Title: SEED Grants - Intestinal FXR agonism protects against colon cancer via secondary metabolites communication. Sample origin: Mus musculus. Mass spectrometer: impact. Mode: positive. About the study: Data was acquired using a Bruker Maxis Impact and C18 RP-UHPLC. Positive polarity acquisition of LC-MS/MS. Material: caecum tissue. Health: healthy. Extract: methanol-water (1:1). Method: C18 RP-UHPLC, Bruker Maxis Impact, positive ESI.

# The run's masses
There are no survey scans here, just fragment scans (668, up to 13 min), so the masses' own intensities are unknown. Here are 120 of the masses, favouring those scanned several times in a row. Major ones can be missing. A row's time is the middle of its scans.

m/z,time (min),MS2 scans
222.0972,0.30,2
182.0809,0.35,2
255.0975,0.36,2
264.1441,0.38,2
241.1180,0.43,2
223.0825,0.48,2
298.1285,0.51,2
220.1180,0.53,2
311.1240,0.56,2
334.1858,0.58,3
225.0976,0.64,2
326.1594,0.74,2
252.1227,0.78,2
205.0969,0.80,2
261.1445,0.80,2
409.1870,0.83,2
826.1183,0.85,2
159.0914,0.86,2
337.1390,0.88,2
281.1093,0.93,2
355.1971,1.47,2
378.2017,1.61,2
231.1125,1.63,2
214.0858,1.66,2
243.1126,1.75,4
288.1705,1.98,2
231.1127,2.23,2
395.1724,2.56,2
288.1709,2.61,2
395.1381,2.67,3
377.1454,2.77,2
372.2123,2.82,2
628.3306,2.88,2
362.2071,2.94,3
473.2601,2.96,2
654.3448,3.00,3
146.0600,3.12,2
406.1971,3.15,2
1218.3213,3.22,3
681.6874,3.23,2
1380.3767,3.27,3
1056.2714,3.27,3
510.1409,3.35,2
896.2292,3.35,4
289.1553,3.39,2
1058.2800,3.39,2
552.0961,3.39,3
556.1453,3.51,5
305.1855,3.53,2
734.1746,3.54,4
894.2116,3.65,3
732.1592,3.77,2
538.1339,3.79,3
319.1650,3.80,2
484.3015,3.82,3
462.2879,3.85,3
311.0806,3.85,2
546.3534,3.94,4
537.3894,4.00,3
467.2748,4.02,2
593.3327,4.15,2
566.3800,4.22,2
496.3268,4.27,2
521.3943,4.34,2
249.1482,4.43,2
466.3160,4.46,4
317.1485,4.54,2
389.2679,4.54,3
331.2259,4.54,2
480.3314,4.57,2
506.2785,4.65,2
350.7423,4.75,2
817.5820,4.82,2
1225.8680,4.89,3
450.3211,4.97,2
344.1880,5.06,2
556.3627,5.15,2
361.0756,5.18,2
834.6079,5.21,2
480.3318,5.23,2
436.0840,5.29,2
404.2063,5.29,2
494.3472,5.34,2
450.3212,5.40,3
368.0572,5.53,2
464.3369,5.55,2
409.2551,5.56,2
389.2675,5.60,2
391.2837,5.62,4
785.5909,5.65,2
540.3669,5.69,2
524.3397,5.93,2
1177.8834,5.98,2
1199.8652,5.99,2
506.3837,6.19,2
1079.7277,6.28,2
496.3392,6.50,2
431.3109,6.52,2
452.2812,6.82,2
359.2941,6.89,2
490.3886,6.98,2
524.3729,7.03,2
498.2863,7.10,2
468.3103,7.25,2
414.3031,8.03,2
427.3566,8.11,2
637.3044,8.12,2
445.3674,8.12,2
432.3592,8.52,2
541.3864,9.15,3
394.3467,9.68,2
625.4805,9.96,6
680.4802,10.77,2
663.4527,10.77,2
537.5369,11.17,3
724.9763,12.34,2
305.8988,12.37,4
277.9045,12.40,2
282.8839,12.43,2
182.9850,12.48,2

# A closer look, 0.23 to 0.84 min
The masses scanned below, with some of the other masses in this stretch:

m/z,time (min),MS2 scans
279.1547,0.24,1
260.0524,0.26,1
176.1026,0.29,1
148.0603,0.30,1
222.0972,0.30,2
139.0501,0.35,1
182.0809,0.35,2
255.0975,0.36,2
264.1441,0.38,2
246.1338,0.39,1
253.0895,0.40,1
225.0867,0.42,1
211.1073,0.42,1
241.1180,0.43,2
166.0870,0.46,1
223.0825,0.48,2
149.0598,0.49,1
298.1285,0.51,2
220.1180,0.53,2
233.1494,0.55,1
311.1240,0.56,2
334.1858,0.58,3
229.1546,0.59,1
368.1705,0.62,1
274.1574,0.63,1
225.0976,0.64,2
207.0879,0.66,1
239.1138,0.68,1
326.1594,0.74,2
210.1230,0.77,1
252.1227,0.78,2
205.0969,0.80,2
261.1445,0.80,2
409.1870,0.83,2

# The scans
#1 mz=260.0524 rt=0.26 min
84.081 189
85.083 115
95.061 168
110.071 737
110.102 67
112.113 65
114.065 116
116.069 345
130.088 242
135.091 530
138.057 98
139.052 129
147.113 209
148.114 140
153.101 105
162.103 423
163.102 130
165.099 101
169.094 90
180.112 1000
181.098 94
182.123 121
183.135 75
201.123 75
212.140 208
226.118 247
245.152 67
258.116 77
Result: Tentative composition C8H15KNO6+. This ion alone may not settle the call. Some main peaks are unassigned, so the spectrum may be mixed.

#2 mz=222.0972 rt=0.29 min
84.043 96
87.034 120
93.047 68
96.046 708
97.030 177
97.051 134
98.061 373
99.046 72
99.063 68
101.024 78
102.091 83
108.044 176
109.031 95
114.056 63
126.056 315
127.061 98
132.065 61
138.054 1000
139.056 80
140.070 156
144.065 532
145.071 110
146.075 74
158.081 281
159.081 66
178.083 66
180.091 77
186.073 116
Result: [M+H]+ of C8H15NO6; a weak lead is N-acetylglucosamine, CC(=O)NC1C(O)OC(CO)C(O)C1O or something close to it. Confidence 0.58. Class: Organooxygen compounds.
Candidates for C8H15NO6 [M+H]+, with the chance of each:
0.38 N-acetylglucosamine, CC(=O)NC1C(O)OC(CO)C(O)C1O
0.19 N-Acetyl-D-Mannosamine, CC(=O)NC(C=O)C(O)C(O)C(O)CO
0.03 CC(=O)NC1C(O)C(O)OC(CO)C1O
0.03 C=C(O)NC1C(O)OC(CO)C(O)C1O
0.37 none of these
Peak assignments:
84.043 C4H6NO+
98.061 C5H8NO+
102.091 C5H12NO+
108.044 C6H6NO+
132.065 C5H10NO3+ (C3H6O3 lost)
138.054 C7H8NO2+
140.070 C7H10NO2+
144.065 C6H10NO3+ (C2H6O3 lost)
158.081 C7H12NO3+ (CH2O2 + H2O lost)

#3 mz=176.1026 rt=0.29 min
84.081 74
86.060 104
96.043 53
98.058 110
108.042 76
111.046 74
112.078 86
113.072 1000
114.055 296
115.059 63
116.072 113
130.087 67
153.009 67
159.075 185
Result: Ion formula C6H14N3O3+; adduct and structure open. This scan alone may not settle the call.

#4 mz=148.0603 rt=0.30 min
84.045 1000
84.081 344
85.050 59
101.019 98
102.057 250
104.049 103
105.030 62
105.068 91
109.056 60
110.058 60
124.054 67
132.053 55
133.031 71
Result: Ion formula C5H10NO4+; adduct and structure open. This scan alone may not settle the call.

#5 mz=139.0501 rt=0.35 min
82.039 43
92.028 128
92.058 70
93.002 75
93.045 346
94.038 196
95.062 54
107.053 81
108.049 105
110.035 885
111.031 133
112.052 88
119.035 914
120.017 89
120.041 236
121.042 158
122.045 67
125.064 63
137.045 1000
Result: Ion formula C6H7N2O2+; adduct and structure open. This scan alone may not settle the call. Some main peaks are unassigned, so the spectrum may be mixed.

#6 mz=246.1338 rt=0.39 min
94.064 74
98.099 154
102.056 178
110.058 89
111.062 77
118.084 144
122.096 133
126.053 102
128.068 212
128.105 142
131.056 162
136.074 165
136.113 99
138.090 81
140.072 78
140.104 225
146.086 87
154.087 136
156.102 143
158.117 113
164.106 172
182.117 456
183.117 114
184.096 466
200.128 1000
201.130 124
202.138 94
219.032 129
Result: C11H20NO5+; most likely C11H19NO5 as [M+H]+. No structure assigned. Confidence 0.87. Class: Carboxylic acids and derivatives. This scan alone may not settle the call.
Peak assignments:
122.096 C8H12N+
156.102 C8H14NO2+ (C3H6O3 lost)
158.117 C8H16NO2+ (C3H4O3 lost)
164.106 C10H14NO+
182.117 C10H16NO2+ (CH2O2 + H2O lost)
184.096 C9H14NO3+ (C2H6O2 lost)
200.128 C10H18NO3+ (CH2O2 lost)

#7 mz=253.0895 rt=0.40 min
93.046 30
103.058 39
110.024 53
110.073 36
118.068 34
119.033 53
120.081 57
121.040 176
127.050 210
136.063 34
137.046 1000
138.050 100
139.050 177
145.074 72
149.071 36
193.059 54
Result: By mass alone: 139.050 C6H7N2O2+, 127.050 C5H7N2O2+, 110.024 C5H4NO2+. Formula: undetermined. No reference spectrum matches.

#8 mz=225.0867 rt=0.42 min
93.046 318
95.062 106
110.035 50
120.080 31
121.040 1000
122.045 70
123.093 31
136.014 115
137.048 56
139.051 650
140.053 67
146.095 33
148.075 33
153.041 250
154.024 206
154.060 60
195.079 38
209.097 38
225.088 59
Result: C10H13N2O4+; most likely C10H12N2O4 as [M+H]+. No structure assigned. This scan alone may not settle the call. Confidence 0.80.
Peak assignments:
121.040 C6H5N2O+
139.051 C6H7N2O2+ (C4H6O2 lost)
153.041 C7H7NO3+•
225.088 C10H13N2O4+ precursor

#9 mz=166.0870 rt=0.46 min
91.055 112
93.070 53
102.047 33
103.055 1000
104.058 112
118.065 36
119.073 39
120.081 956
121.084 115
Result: [M+H]+ of C9H11NO2; a weak lead is Phenylalanine, NC(Cc1ccccc1)C(=O)O or something close to it. Confidence 0.54.
Candidates for C9H11NO2 [M+H]+, with the chance of each:
0.36 Phenylalanine, NC(Cc1ccccc1)C(=O)O
0.64 none of these
Peak assignments:
91.055 C7H7+ (C2H5NO2 lost)
93.070 C7H9+ (C2H3NO2 lost)
103.055 C8H7+ (CH5NO2 lost)
120.081 C8H10N+ (CH2O2 lost)

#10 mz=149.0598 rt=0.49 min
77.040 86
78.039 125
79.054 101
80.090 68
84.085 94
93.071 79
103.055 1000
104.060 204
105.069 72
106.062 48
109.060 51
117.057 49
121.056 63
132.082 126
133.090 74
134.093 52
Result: C9H9O2+; most likely C9H8O2 as [M+H]+. No structure assigned. Confidence 0.85.
Peak assignments:
79.054 C6H7+ (C3H2O2 lost)
103.055 C8H7+ (CH2O2 lost)
105.069 C8H9+ (CO2 lost)

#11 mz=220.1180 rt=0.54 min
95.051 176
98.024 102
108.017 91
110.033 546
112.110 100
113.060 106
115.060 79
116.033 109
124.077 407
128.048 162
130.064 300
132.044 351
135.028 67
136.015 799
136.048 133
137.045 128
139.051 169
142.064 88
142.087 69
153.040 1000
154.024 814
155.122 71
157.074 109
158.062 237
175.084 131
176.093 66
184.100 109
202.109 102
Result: Tentative composition C9H18NO5+. Some main peaks are unassigned, so the spectrum may be mixed.

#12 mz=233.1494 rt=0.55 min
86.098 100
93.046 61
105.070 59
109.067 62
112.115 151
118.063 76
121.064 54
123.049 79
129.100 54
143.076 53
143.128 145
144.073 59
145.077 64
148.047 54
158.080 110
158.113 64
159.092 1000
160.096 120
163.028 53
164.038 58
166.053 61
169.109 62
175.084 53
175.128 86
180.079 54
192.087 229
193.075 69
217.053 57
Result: Tentative composition C10H21N2O4+. This scan alone may not settle the call.

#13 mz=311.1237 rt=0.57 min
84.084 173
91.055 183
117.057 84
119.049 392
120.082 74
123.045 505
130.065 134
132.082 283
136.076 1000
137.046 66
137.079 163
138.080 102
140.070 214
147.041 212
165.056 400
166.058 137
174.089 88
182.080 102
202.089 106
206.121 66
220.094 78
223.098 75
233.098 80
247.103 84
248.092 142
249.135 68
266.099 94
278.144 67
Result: [M+H]+ of C14H18N2O6; probably Glutamyltyrosine, NC(CCC(=O)NC(Cc1ccc(O)cc1)C(=O)O)C(=O)O or a near isomer. Confidence 0.76. Class: Carboxylic acids and derivatives.
Candidates for C14H18N2O6 [M+H]+, with the chance of each:
0.47 Glutamyltyrosine, NC(CCC(=O)NC(Cc1ccc(O)cc1)C(=O)O)C(=O)O
0.07 alpha-Glutamyl-Tyrosine, NC(CCC(=O)O)C(=O)NC(Cc1ccc(O)cc1)C(=O)O
0.06 tyrosylglutamic acid, NC(Cc1ccc(O)cc1)C(=O)NC(CCC(=O)O)C(=O)O
0.40 none of these
Peak assignments:
91.055 C7H7+
119.049 C8H7O+
130.065 C9H8N+
132.082 C9H10N+
136.076 C8H10NO+
140.070 C7H10NO2+
182.080 C9H12NO3+
248.092 C13H14NO4+ (CH5NO2 lost)

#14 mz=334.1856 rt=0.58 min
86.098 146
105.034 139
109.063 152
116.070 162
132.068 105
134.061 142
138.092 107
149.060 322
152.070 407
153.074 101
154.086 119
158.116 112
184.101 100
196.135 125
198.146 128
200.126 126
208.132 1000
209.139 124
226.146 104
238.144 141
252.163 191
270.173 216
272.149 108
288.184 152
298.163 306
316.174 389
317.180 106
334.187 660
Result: Tentative composition C15H28NO7+.

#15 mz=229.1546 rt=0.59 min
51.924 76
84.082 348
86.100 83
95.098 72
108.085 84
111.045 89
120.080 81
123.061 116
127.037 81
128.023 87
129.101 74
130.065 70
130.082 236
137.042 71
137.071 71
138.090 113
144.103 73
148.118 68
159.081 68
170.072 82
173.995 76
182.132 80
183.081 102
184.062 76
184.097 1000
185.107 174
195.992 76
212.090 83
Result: C11H21N2O3+; most likely C11H20N2O3 as [M+H]+. No structure assigned. Confidence 0.71.
Peak assignments:
111.045 C6H7O2+
120.080 C8H10N+
130.065 C9H8N+
138.090 C8H12NO+ (C3H9NO2 lost)
184.097 C9H14NO3+ (C2H7N lost)

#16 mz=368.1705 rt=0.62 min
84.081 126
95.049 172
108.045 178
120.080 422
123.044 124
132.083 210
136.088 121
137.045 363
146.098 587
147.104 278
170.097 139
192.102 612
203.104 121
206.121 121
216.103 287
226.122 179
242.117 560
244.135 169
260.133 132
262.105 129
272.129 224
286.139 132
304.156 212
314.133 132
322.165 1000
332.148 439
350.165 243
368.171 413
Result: Losses from the precursor: 2 H2O to 332.148, CH2O2 to 322.165. By mass alone: 137.045 C5H5N4O+, 123.044 C7H7O2+, 108.045 C6H6NO+, 95.049 C6H7O+, 84.081 C5H10N+. Formula: undetermined. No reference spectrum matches.

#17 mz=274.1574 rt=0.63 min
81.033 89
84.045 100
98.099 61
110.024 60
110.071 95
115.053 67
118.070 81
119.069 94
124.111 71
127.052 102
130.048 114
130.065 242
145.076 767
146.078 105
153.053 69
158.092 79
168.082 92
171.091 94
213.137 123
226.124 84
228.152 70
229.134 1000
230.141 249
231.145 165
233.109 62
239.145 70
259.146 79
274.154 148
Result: By mass alone: 158.092 C6H12N3O2+, 130.065 C9H8N+, 115.053 C9H7+, 110.071 C5H8N3+, 84.045 C4H6NO+, 81.033 C5H5O+. Possible markers: 130.065 (indole methylene). Formula: undetermined. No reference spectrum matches.

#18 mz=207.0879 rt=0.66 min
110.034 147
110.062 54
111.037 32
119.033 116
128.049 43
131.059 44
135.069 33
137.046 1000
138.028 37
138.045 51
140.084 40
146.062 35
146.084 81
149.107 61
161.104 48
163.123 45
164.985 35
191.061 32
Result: Tentative composition C9H11N4O2+. This ion alone may not settle the call. Confidence 0.64.
Peak assignments:
110.034 C4H4N3O+ (C5H7NO lost)
131.059 C8H7N2+ (CH4N2O2 lost)
137.046 C5H5N4O+ (C4H6O lost)

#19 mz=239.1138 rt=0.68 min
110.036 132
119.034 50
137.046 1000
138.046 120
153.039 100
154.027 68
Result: C10H15N4O3+; most likely C10H14N4O3 as [M+H]+. No structure assigned. Confidence 0.87.
Candidates for C10H14N4O3 [M+H]+, with the chance of each:
0.15 9-(1-hydroxybutan-2-yloxymethyl)-1H-purin-6-one, CCC(CO)OCn1cnc2c(=O)[nH]cnc21
0.06 9-[1-(1-hydroxypropan-2-yloxy)ethyl]-1H-purin-6-one, CC(CO)OC(C)n1cnc2c(=O)[nH]cnc21
0.05 9-[4-hydroxy-3-(hydroxymethyl)butyl]-1H-purin-6-one, O=c1[nH]cnc2c1ncn2CCC(CO)CO
0.74 none of these
Peak assignments:
110.036 C4H4N3O+
119.034 C5H3N4+
137.046 C5H5N4O+

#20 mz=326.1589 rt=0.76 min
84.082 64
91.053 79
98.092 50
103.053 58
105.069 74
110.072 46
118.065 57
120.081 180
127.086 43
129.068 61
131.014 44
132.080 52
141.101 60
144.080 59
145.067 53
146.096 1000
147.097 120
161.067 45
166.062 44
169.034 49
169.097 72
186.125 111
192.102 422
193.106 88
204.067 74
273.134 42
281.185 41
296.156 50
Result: C16H24NO6+; most likely C16H23NO6 as [M+H]+. No structure assigned. Confidence 0.74.
Peak assignments:
103.053 C8H7+
105.069 C8H9+
118.065 C8H8N+
120.081 C8H10N+
132.080 C9H10N+
144.080 C10H10N+
146.096 C10H12N+
192.102 C11H14NO2+

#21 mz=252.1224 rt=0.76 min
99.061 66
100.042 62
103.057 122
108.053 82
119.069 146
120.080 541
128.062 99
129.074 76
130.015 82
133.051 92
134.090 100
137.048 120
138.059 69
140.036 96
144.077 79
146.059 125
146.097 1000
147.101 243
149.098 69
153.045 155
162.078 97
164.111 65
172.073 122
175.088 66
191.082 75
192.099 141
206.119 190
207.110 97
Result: C13H18NO4+; most likely C13H17NO4 as [M+H]+. No structure assigned. Confidence 0.89.
Candidates for C13H17NO4 [M+H]+, with the chance of each:
0.20 1-methyl hydrogen 3-phenyl-2(s),2'(s)-iminodipropionate, COC(=O)C(Cc1ccccc1)NC(C)C(=O)O
0.03 COC(=O)C(C)NC(Cc1ccccc1)C(=O)O (in silico)
0.77 none of these
Peak assignments:
119.069 C5H11O3+
120.080 C8H10N+
146.059 C9H8NO+
146.097 C10H12N+

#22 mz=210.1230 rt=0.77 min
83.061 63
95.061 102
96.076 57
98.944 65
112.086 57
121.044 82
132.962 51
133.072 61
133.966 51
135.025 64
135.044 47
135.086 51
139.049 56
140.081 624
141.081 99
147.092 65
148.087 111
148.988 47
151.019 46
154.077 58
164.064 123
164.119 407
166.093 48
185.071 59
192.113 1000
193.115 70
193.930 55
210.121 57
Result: Tentative composition C10H16N3O2+. Confidence 0.54.
Peak assignments:
83.061 C4H7N2+
112.086 C5H10N3+ (C5H6O2 lost)
135.044 C8H7O2+ (C2H9N3 lost)
140.081 C6H10N3O+ (C4H6O lost)
147.092 C9H11N2+ (CH5NO2 lost)
148.087 C8H10N3+ (C2H6O2 lost)
192.113 C10H14N3O+ (H2O lost)
210.121 C10H16N3O2+ precursor

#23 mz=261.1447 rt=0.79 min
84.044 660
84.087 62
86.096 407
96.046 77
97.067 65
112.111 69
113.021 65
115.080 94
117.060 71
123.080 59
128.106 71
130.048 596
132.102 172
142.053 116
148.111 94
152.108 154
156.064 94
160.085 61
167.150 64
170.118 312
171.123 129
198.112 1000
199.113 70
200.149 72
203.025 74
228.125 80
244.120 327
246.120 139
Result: C11H21N2O5+; most likely C11H20N2O5 as [M+H]+. No structure assigned. Confidence 0.78. Class: Carboxylic acids and derivatives.
Candidates for C11H20N2O5 [M+H]+, with the chance of each:
0.21 gamma-Glutamylleucine, CC(C)CC(NC(=O)CCC(N)C(=O)O)C(=O)O
0.18 gamma-Glu-Ile, CCC(C)C(NC(=O)CCC(N)C(=O)O)C(=O)O
0.61 none of these
Peak assignments:
84.044 C4H6NO+
86.096 C5H12N+
112.111 C7H14N+
123.080 C8H11O+
128.106 C7H14NO+
132.102 C6H14NO2+
142.053 C9H6N2+•
148.111 C10H14N+
170.118 C9H16NO2+ (C2H5NO3 lost)
198.112 C10H16NO3+ (CH5NO2 lost)

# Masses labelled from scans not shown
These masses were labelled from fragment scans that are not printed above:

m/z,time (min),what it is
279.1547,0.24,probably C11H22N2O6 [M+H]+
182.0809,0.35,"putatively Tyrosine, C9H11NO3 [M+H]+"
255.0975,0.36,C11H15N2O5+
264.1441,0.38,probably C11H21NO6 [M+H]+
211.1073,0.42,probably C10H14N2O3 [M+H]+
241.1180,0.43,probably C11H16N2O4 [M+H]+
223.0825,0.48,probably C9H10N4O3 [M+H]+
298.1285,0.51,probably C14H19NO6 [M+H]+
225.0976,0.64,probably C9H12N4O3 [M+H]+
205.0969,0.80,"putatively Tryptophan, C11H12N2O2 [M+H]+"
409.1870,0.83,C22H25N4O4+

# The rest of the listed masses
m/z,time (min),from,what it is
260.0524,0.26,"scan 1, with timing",probably [M+K]+ of the molecule that gives 222.0972 (tentatively N-acetylglucosamine or an isomer)
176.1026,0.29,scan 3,probably C6H14N3O3+
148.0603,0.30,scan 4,probably C5H10NO4+
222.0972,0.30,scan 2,"tentatively N-acetylglucosamine or an isomer, C8H15NO6 [M+H]+"
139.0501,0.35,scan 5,probably C6H7N2O2+ (the spectrum may be mixed)
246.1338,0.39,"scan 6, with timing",probably [M+H-H2O]+ of the molecule that gives 264.1441 (C11H21NO6)
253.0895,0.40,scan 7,no label
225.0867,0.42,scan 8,probably C10H12N2O4 [M+H]+
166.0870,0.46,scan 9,"tentatively Phenylalanine or an isomer, C9H11NO2 [M+H]+"
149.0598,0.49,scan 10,probably C9H8O2 [M+H]+
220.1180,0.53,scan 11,tentatively C9H18NO5+ (the spectrum may be mixed)
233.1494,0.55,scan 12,tentatively C10H21N2O4+
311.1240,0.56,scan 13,"likely Glutamyltyrosine or an isomer, C14H18N2O6 [M+H]+"
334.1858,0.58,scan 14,tentatively C15H28NO7+
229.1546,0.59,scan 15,probably C11H20N2O3 [M+H]+
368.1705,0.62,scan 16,no label
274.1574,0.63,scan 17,no label
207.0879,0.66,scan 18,tentatively C9H11N4O2+
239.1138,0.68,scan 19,probably C10H14N4O3 [M+H]+
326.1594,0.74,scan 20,probably C16H23NO6 [M+H]+
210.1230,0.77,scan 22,tentatively C10H16N3O2+
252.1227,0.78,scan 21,probably C13H17NO4 [M+H]+
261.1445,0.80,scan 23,probably C11H20N2O5 [M+H]+

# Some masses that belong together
- At 0.30 min, 2 masses probably come from one molecule, tentatively N-acetylglucosamine or an isomer (C8H15NO6): 222.0972 [M+H]+ and 260.0524 [M+K]+.
- At 0.38 min, 2 masses probably come from one molecule, C11H21NO6: 264.1441 [M+H]+ and 246.1338 [M+H-H2O]+.